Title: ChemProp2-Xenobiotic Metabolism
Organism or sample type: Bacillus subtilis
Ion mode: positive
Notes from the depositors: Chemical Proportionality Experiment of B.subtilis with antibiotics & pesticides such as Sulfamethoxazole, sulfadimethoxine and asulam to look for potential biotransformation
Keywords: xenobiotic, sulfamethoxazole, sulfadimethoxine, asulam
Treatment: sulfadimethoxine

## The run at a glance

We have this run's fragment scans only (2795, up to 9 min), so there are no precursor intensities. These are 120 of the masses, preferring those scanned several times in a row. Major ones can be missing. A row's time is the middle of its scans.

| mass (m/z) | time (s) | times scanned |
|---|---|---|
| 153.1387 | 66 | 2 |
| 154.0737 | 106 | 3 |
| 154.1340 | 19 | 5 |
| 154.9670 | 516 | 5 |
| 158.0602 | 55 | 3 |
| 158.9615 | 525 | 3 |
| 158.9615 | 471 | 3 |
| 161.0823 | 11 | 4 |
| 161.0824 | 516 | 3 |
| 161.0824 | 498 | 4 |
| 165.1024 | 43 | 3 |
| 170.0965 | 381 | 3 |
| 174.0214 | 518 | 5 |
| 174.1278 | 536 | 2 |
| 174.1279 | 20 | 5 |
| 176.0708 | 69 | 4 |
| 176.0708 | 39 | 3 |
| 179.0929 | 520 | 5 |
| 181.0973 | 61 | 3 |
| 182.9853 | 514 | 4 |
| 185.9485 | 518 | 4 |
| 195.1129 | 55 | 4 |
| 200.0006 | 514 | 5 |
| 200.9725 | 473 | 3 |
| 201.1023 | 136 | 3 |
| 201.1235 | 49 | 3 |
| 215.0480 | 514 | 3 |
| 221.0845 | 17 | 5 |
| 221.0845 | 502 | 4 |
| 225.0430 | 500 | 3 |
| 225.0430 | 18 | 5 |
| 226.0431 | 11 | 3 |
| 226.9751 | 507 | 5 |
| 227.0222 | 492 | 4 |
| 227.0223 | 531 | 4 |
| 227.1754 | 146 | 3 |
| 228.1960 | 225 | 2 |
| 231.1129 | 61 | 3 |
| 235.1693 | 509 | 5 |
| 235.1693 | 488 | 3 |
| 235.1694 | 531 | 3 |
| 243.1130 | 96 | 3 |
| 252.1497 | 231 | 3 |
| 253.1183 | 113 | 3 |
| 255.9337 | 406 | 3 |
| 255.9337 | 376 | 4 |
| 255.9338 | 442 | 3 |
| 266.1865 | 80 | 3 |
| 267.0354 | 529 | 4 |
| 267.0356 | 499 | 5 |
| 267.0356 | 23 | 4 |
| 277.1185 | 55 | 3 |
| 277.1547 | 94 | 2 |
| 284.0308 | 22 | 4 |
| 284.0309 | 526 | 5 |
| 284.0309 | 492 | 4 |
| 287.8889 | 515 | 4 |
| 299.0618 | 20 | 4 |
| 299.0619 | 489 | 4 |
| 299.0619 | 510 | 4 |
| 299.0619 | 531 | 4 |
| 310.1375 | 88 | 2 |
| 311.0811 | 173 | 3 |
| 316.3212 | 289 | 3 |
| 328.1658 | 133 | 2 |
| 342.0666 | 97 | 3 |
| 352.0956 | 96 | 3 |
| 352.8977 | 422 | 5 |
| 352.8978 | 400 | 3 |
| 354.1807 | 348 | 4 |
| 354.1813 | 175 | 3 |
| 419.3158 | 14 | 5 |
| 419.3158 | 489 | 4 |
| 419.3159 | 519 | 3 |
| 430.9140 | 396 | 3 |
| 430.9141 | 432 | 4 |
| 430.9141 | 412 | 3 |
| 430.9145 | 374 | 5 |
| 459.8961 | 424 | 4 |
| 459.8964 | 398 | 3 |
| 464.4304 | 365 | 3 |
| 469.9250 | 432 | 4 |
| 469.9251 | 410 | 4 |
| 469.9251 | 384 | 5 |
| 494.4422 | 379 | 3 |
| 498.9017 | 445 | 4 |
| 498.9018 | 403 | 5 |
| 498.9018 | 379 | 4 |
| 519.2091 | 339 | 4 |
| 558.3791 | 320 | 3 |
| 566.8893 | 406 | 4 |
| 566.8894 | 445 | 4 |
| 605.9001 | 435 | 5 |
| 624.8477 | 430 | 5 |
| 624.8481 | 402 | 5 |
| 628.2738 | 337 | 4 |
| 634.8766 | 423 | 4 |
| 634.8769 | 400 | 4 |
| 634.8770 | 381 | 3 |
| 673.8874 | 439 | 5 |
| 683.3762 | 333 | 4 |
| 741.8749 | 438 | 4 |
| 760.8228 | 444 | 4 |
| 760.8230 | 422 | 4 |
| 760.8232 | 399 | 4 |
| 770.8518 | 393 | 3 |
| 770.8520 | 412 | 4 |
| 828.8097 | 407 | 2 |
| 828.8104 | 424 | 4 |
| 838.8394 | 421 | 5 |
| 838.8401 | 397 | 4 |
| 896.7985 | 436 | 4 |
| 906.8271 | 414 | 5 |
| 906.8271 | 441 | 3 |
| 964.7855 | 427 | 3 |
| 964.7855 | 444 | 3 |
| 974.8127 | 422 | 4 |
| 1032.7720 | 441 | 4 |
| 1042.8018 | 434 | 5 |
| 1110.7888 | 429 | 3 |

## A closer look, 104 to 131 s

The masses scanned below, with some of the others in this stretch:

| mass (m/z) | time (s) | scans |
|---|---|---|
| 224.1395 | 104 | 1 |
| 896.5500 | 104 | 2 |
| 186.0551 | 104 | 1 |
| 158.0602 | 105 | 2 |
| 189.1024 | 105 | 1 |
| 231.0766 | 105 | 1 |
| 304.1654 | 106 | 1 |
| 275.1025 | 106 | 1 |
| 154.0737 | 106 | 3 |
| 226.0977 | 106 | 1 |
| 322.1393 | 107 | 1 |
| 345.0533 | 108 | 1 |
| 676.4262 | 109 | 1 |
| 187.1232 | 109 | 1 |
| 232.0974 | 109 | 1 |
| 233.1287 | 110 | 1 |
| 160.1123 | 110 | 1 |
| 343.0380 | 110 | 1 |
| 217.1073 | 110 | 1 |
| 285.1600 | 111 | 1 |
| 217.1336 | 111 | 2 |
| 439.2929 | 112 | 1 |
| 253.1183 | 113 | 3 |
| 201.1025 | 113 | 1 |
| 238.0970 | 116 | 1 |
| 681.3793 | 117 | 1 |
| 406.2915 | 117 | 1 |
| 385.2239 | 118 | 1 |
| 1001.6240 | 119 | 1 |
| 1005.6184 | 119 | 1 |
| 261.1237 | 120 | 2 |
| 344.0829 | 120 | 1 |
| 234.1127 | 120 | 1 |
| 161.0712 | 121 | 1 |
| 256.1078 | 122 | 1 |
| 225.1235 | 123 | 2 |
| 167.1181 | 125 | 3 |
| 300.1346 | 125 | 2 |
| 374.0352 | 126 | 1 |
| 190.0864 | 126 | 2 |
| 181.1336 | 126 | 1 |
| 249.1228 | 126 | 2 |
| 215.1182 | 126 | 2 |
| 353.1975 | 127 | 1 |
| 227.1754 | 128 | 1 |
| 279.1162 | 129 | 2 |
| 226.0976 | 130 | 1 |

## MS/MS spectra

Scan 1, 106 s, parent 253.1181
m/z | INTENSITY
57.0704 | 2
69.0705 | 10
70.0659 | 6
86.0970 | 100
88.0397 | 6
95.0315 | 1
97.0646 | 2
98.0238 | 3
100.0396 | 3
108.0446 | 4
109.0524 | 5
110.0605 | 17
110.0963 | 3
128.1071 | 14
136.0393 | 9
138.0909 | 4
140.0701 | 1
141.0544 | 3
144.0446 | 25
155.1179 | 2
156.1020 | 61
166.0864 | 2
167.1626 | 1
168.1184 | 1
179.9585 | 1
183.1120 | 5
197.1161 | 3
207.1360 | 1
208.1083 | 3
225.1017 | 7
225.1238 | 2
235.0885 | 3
Composition C12H17N2O4+; not identified further. Estimated probability 0.98.
Assigned peaks:
  m/z 156.1020 C8H14NO2+ (loss of C4H3NO2)
  m/z 144.0446 C9H6NO+
  m/z 136.0393 C7H6NO2+
  m/z 128.1071 C7H14NO+
  m/z 110.0605 C6H8NO+
  m/z 108.0446 C6H6NO+
  m/z 88.0397 C3H6NO2+
  m/z 86.0970 C5H12N+
  m/z 70.0659 C4H8N+
  m/z 69.0705 C5H9+

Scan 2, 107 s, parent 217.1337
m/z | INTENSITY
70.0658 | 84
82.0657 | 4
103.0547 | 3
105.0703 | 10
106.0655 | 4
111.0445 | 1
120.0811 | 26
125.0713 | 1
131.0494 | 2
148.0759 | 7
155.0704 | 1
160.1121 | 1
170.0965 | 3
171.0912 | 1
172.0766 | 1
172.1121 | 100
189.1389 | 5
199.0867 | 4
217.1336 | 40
Composition C13H17N2O+; not identified further. Possibly formed in the source. Estimated probability 1.00.
Assigned peaks:
  m/z 217.1336 C13H17N2O+ (precursor)
  m/z 189.1389 C12H17N2+ (loss of CO)
  m/z 172.1121 C12H14N+ (loss of CH3NO)
  m/z 148.0759 C9H10NO+ (loss of C4H7N)
  m/z 120.0811 C8H10N+ (loss of C5H7NO)
  m/z 105.0703 C8H9+
  m/z 82.0657 C5H8N+
  m/z 70.0658 C4H8N+

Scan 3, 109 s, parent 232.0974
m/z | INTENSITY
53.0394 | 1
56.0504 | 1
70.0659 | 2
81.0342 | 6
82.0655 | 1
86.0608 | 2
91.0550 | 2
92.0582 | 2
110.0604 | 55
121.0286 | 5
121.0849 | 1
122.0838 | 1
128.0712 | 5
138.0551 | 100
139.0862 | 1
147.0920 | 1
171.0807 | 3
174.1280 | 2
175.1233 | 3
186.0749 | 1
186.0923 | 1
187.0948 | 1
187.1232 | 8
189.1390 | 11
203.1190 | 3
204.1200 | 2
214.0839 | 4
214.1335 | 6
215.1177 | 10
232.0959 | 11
Ion C13H14NO3+, likely [M+H]+ of C13H13NO3; structure open. Estimated probability 0.73.
Assigned peaks:
  m/z 232.0959 C13H14NO3+ (precursor)
  m/z 138.0551 C7H8NO2+ (loss of C6H6O)
  m/z 128.0712 C6H10NO2+
  m/z 121.0286 C7H5O2+
  m/z 110.0604 C6H8NO+
  m/z 81.0342 C5H5O+
Ranked candidates for C13H13NO3 [M+H]+:
  C#CCCC(=O)NCC(=O)Oc1ccccc1 (in silico): 0.13
  O=C1NCCC=C1CC(=O)c1ccc(O)cc1: 0.12
  other: 0.75

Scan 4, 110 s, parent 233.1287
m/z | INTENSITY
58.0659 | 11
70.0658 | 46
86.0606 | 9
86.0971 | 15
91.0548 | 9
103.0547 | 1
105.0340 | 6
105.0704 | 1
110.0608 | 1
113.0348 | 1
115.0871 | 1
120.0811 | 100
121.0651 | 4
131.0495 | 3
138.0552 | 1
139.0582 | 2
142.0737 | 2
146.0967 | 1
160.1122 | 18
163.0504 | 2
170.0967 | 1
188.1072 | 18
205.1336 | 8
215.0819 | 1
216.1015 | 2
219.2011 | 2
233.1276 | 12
Ion C13H17N2O2+, likely [M+H]+ of C13H16N2O2; structure open. Estimated probability 0.86.
Assigned peaks:
  m/z 233.1276 C13H17N2O2+ (precursor)
  m/z 205.1336 C12H17N2O+ (loss of CO)
  m/z 188.1072 C12H14NO+ (loss of CH3NO)
  m/z 160.1122 C11H14N+ (loss of C2H3NO2)
  m/z 121.0651 C8H9O+
  m/z 120.0811 C8H10N+
  m/z 105.0340 C7H5O+
  m/z 91.0548 C7H7+
  m/z 86.0971 C5H12N+
  m/z 86.0606 C4H8NO+
  m/z 70.0658 C4H8N+
  m/z 58.0659 C3H8N+
Ranked candidates for C13H16N2O2 [M+H]+:
  3-benzyl-6-ethylpiperazine-2,5-dione, CCC1NC(=O)C(Cc2ccccc2)NC1=O: 0.30
  6-benzyl-3,3-dimethylpiperazine-2,5-dione, CC1(C)NC(=O)C(Cc2ccccc2)NC1=O: 0.06
  6-ethyl-3-methyl-3-phenylpiperazine-2,5-dione, CCC1NC(=O)C(C)(c2ccccc2)NC1=O: 0.03
  other: 0.61

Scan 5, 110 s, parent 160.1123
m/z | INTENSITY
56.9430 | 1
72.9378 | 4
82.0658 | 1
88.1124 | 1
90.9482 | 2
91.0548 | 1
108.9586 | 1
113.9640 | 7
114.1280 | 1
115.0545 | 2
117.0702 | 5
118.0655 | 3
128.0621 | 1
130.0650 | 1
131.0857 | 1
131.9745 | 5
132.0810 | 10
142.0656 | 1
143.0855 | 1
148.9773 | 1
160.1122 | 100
Composition C11H14N+; not identified further. Estimated probability 0.98.
Assigned peaks:
  m/z 160.1122 C11H14N+ (precursor)
  m/z 143.0855 C11H11+ (loss of NH3)
  m/z 132.0810 C9H10N+ (loss of C2H4)
  m/z 131.0857 C10H11+ (loss of CH3N)
  m/z 130.0650 C9H8N+ (loss of C2H6)
  m/z 118.0655 C8H8N+ (loss of C3H6)
  m/z 117.0702 C9H9+ (loss of C2H5N)
  m/z 115.0545 C9H7+ (loss of C2H7N)
  m/z 91.0548 C7H7+ (loss of C4H7N)
  m/z 82.0658 C5H8N+ (loss of C6H6)

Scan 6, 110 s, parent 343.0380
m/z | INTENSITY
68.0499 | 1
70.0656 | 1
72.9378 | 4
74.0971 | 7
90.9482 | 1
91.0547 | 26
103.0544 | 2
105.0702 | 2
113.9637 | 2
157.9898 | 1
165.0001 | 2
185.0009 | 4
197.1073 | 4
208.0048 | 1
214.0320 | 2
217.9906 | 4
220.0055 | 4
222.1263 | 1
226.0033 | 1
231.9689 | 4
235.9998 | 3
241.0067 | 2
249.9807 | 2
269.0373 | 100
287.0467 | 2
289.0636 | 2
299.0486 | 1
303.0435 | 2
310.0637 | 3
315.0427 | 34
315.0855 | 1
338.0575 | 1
Mass differences fit CO to 315.0427, C2H2O3 to 269.0373. Low-mass fragments fit 91.0547 C7H7+. No formula scored well. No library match.

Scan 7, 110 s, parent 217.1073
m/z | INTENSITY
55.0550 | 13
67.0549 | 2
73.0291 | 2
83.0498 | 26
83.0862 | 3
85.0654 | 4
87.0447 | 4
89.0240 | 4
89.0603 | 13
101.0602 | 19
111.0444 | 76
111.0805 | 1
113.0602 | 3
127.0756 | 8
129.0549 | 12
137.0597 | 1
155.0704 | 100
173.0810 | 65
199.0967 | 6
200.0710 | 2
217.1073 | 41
[M+H]+ of C10H16O5; a weak lead is Lactone G (AA-DEG), O=C1CCCCC(=O)OCCOCCO1 or something close to it. Estimated probability 0.62.
Assigned peaks:
  m/z 217.1073 C10H17O5+ (precursor)
  m/z 199.0967 C10H15O4+ (loss of H2O)
  m/z 173.0810 C8H13O4+ (loss of C2H4O)
  m/z 155.0704 C8H11O3+ (loss of C2H6O2)
  m/z 129.0549 C6H9O3+ (loss of C4H8O2)
  m/z 127.0756 C7H11O2+ (loss of C3H6O3)
  m/z 111.0444 C6H7O2+
  m/z 101.0602 C5H9O2+
  m/z 89.0603 C4H9O2+
  m/z 87.0447 C4H7O2+
  m/z 85.0654 C5H9O+
  m/z 83.0498 C5H7O+
  m/z 55.0550 C4H7+
Ranked candidates for C10H16O5 [M+H]+:
  Lactone G (AA-DEG), O=C1CCCCC(=O)OCCOCCO1: 0.33
  other: 0.67

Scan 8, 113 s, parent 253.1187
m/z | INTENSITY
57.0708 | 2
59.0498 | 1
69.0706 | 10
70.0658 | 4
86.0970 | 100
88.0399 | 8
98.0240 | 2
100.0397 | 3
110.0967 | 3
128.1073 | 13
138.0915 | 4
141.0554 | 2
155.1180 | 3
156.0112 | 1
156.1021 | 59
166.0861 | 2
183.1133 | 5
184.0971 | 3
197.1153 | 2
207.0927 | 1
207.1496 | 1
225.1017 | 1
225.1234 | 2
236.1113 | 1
Composition C12H17N2O4+; not identified further. Estimated probability 0.98. Class: Carboxylic acids and derivatives.
Assigned peaks:
  m/z 183.1133 C9H15N2O2+ (loss of C3H2O2)
  m/z 156.1021 C8H14NO2+ (loss of C4H3NO2)
  m/z 128.1073 C7H14NO+
  m/z 88.0399 C3H6NO2+
  m/z 86.0970 C5H12N+
  m/z 69.0706 C5H9+

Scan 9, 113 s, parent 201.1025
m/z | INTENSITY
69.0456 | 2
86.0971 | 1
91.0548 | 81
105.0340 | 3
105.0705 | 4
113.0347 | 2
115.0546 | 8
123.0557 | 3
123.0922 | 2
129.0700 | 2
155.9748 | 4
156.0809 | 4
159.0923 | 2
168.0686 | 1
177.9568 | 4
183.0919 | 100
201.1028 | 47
Ion C12H13N2O+, likely [M+H]+ of C12H12N2O; structure open. Estimated probability 0.96.
Assigned peaks:
  m/z 201.1028 C12H13N2O+ (precursor)
  m/z 183.0919 C12H11N2+ (loss of H2O)
  m/z 115.0546 C9H7+ (loss of C3H6N2O)
  m/z 91.0548 C7H7+
Ranked candidates for C12H12N2O [M+H]+:
  1-(1H-imidazol-5-yl)-3-phenylpropan-1-one, O=C(CCc1ccccc1)c1cnc[nH]1: 0.18
  other: 0.82

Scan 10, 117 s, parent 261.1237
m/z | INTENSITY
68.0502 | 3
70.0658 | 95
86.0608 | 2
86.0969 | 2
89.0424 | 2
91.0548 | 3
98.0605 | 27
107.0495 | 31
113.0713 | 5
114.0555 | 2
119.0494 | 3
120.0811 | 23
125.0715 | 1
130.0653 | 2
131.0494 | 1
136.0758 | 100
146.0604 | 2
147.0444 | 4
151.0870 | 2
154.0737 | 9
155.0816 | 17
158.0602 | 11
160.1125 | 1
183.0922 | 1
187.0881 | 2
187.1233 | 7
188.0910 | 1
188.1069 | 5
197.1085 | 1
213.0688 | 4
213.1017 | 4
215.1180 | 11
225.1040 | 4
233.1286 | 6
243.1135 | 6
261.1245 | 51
[M+H]+, C14H16N2O3, O=C1C(Cc2ccc(O)cc2)N=C(O)C2CCCN12, cyclo(tyrosyl-prolyl) [level 2].
Assigned peaks:
  m/z 261.1245 C14H17N2O3+ (precursor)
  m/z 233.1286 C13H17N2O2+ (loss of CO)
  m/z 188.1069 C12H14NO+ (loss of C2H3NO2)
  m/z 155.0816 C7H11N2O2+ (*C1N=C(O)C2CCCN2C1=O)
  m/z 147.0444 C9H7O2+
  m/z 136.0758 C8H10NO+ tyrosine immonium
  m/z 119.0494 C8H7O+
  m/z 113.0713 C5H9N2O+
  m/z 107.0495 C7H7O+ hydroxybenzyl
  m/z 98.0605 C5H8NO+
  m/z 70.0658 C4H8N+ pyrrolinium (proline/pyrrolidine immonium)

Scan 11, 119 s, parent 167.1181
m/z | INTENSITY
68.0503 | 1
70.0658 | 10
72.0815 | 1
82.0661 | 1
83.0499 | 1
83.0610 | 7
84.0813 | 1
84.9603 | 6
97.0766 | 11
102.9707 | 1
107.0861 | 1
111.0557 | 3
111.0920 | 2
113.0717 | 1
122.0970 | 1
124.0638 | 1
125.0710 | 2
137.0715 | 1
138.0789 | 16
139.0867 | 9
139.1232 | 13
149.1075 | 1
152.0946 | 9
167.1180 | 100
Ion C9H15N2O+, likely [M+H]+ of C9H14N2O; structure open. Estimated probability 0.91.
Assigned peaks:
  m/z 167.1180 C9H15N2O+ (precursor)
  m/z 152.0946 C8H12N2O+•
  m/z 149.1075 C9H13N2+ (loss of H2O)
  m/z 139.1232 C8H15N2+ (loss of CO)
  m/z 139.0867 C7H11N2O+ (loss of C2H4)
  m/z 138.0789 C7H10N2O+•
  m/z 137.0715 C7H9N2O+ (loss of C2H6)
  m/z 125.0710 C6H9N2O+ (loss of C3H6)
  m/z 122.0970 C8H12N+ (loss of CH3NO)
  m/z 111.0920 C6H11N2+ (loss of C3H4O)
  m/z 111.0557 C5H7N2O+ (loss of C4H8)
  m/z 107.0861 C8H11+ (loss of CH4N2O)
  m/z 97.0766 C5H9N2+ (loss of C4H6O)
  m/z 84.0813 C5H10N+ (loss of C4H5NO)
  m/z 83.0610 C4H7N2+ (loss of C5H8O)
  m/z 83.0499 C5H7O+ (loss of C4H8N2)
  m/z 72.0815 C4H10N+ (loss of C5H5NO)
  m/z 70.0658 C4H8N+ (loss of C5H7NO)
  m/z 68.0503 C4H6N+ (loss of C5H9NO)
Ranked candidates for C9H14N2O [M+H]+:
  CCC(C)c1nccnc1OC: 0.25
  CCC(C)c1cnc(C)c(O)n1 (in silico): 0.03
  CCC(C)c1ncc(C)[nH]c1=O (in silico): 0.03
  other: 0.69

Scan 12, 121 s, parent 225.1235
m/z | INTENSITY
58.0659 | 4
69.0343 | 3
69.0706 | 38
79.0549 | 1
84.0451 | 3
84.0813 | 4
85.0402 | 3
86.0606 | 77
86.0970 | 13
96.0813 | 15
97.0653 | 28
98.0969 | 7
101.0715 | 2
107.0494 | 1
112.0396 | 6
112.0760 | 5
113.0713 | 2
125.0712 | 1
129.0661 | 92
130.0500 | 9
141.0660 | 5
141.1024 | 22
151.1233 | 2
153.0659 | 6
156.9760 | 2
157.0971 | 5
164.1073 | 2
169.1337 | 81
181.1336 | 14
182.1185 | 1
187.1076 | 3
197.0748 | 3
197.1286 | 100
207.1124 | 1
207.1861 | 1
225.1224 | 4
Composition C11H17N2O3+; not identified further. Estimated probability 1.00.
Assigned peaks:
  m/z 225.1224 C11H17N2O3+ (precursor)
  m/z 197.1286 C10H17N2O2+ (loss of CO)
  m/z 181.1336 C10H17N2O+ (loss of CO2)
  m/z 169.1337 C9H17N2O+ (loss of C2O2)
  m/z 157.0971 C7H13N2O2+ (loss of C4H4O)
  m/z 153.0659 C7H9N2O2+ (loss of C4H8O)
  m/z 141.1024 C7H13N2O+ (loss of C4H4O2)
  m/z 141.0660 C6H9N2O2+ (loss of C5H8O)
  m/z 130.0500 C5H8NO3+ (loss of C6H9N)
  m/z 129.0661 C5H9N2O2+ (loss of C6H8O)
  m/z 112.0760 C6H10NO+
  m/z 112.0396 C5H6NO2+
  m/z 98.0969 C6H12N+
  m/z 97.0653 C6H9O+
  m/z 96.0813 C6H10N+
  m/z 86.0970 C5H12N+
  m/z 86.0606 C4H8NO+
  m/z 84.0813 C5H10N+
  m/z 69.0706 C5H9+
  m/z 58.0659 C3H8N+

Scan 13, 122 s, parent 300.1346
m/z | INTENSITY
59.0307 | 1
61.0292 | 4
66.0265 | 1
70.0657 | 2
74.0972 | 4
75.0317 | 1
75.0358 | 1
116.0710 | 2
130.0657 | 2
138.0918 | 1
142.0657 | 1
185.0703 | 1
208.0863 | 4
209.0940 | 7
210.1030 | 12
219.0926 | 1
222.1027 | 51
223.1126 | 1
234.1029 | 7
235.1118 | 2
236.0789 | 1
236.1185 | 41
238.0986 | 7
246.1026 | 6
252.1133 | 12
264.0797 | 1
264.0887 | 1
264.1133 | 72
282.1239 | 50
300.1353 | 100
Ion C16H18N3O3+, likely [M+H]+ of C16H17N3O3; structure open. Estimated probability 0.96.
Assigned peaks:
  m/z 300.1353 C16H18N3O3+ (precursor)
  m/z 282.1239 C16H16N3O2+ (loss of H2O)
  m/z 264.1133 C16H14N3O+ (loss of 2 H2O)
  m/z 252.1133 C15H14N3O+ (loss of CH4O2)
  m/z 246.1026 C16H12N3+ (loss of 3 H2O)
  m/z 238.0986 C14H12N3O+ (loss of C2H6O2)
  m/z 236.1185 C15H14N3+ (loss of CH2O2 + H2O)
  m/z 234.1029 C15H12N3+
  m/z 222.1027 C14H12N3+ (loss of C2H6O3)
  m/z 210.1030 C13H12N3+ (loss of C3H6O3)
  m/z 208.0863 C13H10N3+ (loss of C3H8O3)
  m/z 74.0972 C4H12N+
  m/z 61.0292 C2H5O2+

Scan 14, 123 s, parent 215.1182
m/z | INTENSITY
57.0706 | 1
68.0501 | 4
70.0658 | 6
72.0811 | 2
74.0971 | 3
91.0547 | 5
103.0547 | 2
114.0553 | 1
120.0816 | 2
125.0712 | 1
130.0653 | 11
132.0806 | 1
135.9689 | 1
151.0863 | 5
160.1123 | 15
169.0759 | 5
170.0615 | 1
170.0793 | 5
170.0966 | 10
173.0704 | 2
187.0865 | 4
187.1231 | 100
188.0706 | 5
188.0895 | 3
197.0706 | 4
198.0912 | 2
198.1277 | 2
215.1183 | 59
Composition C13H15N2O+; not identified further. Estimated probability 0.99.
Assigned peaks:
  m/z 215.1183 C13H15N2O+ (precursor)
  m/z 187.1231 C12H15N2+ (loss of CO)
  m/z 170.0966 C12H12N+ (loss of CH3NO)
  m/z 169.0759 C11H9N2+ (loss of C2H6O)
  m/z 160.1123 C11H14N+ (loss of C2HNO)
  m/z 151.0863 C8H11N2O+ (loss of C5H4)
  m/z 130.0653 C9H8N+ (loss of C4H7NO)
  m/z 91.0547 C7H7+
  m/z 70.0658 C4H8N+

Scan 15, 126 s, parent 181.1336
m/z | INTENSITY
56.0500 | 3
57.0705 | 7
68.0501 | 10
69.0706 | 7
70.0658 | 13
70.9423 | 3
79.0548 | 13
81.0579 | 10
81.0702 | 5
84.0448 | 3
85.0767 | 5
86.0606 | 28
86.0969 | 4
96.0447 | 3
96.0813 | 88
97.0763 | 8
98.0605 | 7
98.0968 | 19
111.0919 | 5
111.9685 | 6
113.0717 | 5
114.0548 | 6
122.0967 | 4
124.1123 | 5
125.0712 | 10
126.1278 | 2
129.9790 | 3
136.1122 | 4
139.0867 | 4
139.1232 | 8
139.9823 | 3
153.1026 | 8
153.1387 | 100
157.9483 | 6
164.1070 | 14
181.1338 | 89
Composition C10H17N2O+; not identified further. Estimated probability 1.00.
Assigned peaks:
  m/z 181.1338 C10H17N2O+ (precursor)
  m/z 164.1070 C10H14NO+ (loss of NH3)
  m/z 153.1387 C9H17N2+ (loss of CO)
  m/z 153.1026 C8H13N2O+ (loss of C2H4)
  m/z 139.1232 C8H15N2+ (loss of C2H2O)
  m/z 136.1122 C9H14N+ (loss of CH3NO)
  m/z 125.0712 C6H9N2O+ (loss of C4H8)
  m/z 124.1123 C8H14N+ (loss of C2H3NO)
  m/z 113.0717 C5H9N2O+ (loss of C5H8)
  m/z 111.0919 C6H11N2+ (loss of C4H6O)
  m/z 98.0968 C6H12N+ (loss of C4H5NO)
  m/z 98.0605 C5H8NO+ (loss of C5H9N)
  m/z 97.0763 C5H9N2+ (loss of C5H8O)
  m/z 96.0813 C6H10N+ (loss of C4H7NO)
  m/z 86.0606 C4H8NO+ (loss of C6H9N)
  m/z 85.0767 C4H9N2+ (loss of C6H8O)
  m/z 81.0702 C6H9+
  m/z 79.0548 C6H7+
  m/z 70.0658 C4H8N+
  m/z 69.0706 C5H9+
  m/z 68.0501 C4H6N+
  m/z 57.0705 C4H9+

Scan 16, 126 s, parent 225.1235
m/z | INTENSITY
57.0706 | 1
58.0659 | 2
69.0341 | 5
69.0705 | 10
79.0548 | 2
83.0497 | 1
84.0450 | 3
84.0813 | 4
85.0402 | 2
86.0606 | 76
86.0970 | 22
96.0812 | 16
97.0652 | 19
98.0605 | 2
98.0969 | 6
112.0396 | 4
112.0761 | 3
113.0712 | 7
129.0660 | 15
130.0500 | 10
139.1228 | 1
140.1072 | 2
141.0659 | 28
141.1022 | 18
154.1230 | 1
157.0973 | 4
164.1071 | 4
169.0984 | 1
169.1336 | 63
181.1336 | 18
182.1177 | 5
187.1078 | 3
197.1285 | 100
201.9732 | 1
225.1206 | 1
Composition C11H17N2O3+; not identified further. Estimated probability 1.00.
Assigned peaks:
  m/z 197.1285 C10H17N2O2+ (loss of CO)
  m/z 182.1177 C10H16NO2+ (loss of HNCO)
  m/z 181.1336 C10H17N2O+ (loss of CO2)
  m/z 169.1336 C9H17N2O+ (loss of C2O2)
  m/z 157.0973 C7H13N2O2+ (loss of C4H4O)
  m/z 141.1022 C7H13N2O+ (loss of C4H4O2)
  m/z 141.0659 C6H9N2O2+ (loss of C5H8O)
  m/z 130.0500 C5H8NO3+ (loss of C6H9N)
  m/z 129.0660 C5H9N2O2+ (loss of C6H8O)
  m/z 113.0712 C5H9N2O+
  m/z 112.0396 C5H6NO2+
  m/z 98.0969 C6H12N+
  m/z 97.0652 C6H9O+
  m/z 96.0812 C6H10N+
  m/z 86.0970 C5H12N+
  m/z 86.0606 C4H8NO+
  m/z 84.0813 C5H10N+
  m/z 69.0705 C5H9+
  m/z 69.0341 C4H5O+

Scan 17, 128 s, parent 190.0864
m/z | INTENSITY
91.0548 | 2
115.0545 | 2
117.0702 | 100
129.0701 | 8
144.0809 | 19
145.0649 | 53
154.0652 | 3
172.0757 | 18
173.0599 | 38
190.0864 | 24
Ion C11H12NO2+, likely [M+H]+ of C11H11NO2; structure open. Estimated probability 0.76.
Assigned peaks:
  m/z 190.0864 C11H12NO2+ (precursor)
  m/z 173.0599 C11H9O2+ (loss of NH3)
  m/z 172.0757 C11H10NO+ (loss of H2O)
  m/z 145.0649 C10H9O+ (loss of CH3NO)
  m/z 144.0809 C10H10N+ (loss of CH2O2)
  m/z 129.0701 C10H9+ (loss of CH3NO2)
  m/z 117.0702 C9H9+ (loss of C2H3NO2)

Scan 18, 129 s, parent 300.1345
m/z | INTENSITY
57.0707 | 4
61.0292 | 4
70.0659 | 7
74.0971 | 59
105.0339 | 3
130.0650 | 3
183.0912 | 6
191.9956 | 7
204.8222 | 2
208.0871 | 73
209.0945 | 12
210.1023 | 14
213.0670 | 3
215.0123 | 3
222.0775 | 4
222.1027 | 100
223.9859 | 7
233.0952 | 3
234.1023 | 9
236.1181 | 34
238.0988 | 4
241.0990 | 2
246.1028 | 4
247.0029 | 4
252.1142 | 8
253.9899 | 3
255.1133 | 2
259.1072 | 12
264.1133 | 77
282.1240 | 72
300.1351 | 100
Ion C16H18N3O3+, likely [M+H]+ of C16H17N3O3; structure open. Estimated probability 0.95.
Assigned peaks:
  m/z 300.1351 C16H18N3O3+ (precursor)
  m/z 282.1240 C16H16N3O2+ (loss of H2O)
  m/z 264.1133 C16H14N3O+ (loss of 2 H2O)
  m/z 259.1072 C14H15N2O3+ (loss of C2H3N)
  m/z 252.1142 C15H14N3O+ (loss of CH4O2)
  m/z 246.1028 C16H12N3+ (loss of 3 H2O)
  m/z 236.1181 C15H14N3+ (loss of CH2O2 + H2O)
  m/z 234.1023 C15H12N3+
  m/z 222.1027 C14H12N3+ (loss of C2H6O3)
  m/z 210.1023 C13H12N3+ (loss of C3H6O3)
  m/z 209.0945 C13H11N3+•
  m/z 208.0871 C13H10N3+ (loss of C3H8O3)
  m/z 183.0912 C12H11N2+
  m/z 74.0971 C4H12N+
  m/z 70.0659 C4H8N+
  m/z 61.0292 C2H5O2+

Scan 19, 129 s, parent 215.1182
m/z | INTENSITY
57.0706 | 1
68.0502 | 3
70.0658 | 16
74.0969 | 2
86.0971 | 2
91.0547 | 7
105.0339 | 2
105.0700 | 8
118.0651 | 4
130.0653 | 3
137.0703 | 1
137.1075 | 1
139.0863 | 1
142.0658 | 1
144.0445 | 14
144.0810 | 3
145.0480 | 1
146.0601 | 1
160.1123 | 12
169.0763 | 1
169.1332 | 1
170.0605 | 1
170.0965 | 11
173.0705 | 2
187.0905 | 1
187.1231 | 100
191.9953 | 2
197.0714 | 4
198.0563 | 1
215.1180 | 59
Composition C13H15N2O+; not identified further. Estimated probability 0.99.
Assigned peaks:
  m/z 215.1180 C13H15N2O+ (precursor)
  m/z 187.1231 C12H15N2+ (loss of CO)
  m/z 170.0965 C12H12N+ (loss of CH3NO)
  m/z 160.1123 C11H14N+ (loss of C2HNO)
  m/z 144.0445 C9H6NO+ (loss of C4H9N)
  m/z 105.0700 C8H9+
  m/z 91.0547 C7H7+
  m/z 70.0658 C4H8N+

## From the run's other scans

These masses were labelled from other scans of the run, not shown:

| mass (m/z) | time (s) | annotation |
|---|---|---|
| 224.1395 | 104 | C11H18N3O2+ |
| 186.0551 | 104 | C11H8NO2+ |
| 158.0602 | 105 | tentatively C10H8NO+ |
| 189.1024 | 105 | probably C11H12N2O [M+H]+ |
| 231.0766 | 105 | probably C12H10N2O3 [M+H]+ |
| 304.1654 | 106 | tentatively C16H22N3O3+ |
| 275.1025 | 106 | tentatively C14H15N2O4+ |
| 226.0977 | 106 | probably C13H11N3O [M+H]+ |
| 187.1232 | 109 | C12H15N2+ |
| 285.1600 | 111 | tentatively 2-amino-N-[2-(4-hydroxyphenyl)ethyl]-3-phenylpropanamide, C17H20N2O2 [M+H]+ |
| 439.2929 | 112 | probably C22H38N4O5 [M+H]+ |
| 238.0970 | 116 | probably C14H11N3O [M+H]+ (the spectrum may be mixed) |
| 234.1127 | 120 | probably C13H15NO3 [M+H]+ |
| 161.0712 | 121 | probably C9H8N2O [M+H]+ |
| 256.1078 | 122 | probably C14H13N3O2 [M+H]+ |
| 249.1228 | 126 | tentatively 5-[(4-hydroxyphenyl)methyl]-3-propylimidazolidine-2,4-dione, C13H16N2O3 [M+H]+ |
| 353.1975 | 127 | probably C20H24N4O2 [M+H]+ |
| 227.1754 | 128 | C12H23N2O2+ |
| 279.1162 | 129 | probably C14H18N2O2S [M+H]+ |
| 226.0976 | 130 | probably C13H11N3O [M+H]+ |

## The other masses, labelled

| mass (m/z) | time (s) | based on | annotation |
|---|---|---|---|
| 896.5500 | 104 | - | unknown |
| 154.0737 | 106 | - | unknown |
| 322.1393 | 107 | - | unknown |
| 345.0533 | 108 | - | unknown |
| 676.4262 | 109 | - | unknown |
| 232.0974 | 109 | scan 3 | probably C13H13NO3 [M+H]+ |
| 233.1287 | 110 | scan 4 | probably C13H16N2O2 [M+H]+ |
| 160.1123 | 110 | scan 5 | C11H14N+ |
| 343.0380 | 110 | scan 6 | unknown |
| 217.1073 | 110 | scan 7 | tentatively Lactone G (AA-DEG) or an isomer, C10H16O5 [M+H]+, usually a lab contaminant |
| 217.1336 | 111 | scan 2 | C13H17N2O+ |
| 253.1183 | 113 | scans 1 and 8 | C12H17N2O4+ |
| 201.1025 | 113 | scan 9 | probably C12H12N2O [M+H]+ |
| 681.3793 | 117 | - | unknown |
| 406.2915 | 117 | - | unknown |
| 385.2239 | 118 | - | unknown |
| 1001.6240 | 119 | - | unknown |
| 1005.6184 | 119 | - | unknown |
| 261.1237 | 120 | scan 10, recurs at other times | putatively cyclo(tyrosyl-prolyl), C14H16N2O3 [M+H]+ (perhaps background, or a peak's tail) |
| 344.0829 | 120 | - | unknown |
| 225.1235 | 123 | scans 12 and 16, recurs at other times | C11H17N2O3+ (perhaps background, or a peak's tail) |
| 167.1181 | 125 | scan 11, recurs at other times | probably C9H14N2O [M+H]+ (perhaps background, or a peak's tail) |
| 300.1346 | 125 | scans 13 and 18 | probably C16H17N3O3 [M+H]+ |
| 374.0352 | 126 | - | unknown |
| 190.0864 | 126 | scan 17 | probably C11H11NO2 [M+H]+ |
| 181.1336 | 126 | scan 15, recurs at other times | C10H17N2O+ (perhaps background, or a peak's tail) |
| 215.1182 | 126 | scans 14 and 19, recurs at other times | C13H15N2O+ (perhaps background, or a peak's tail) |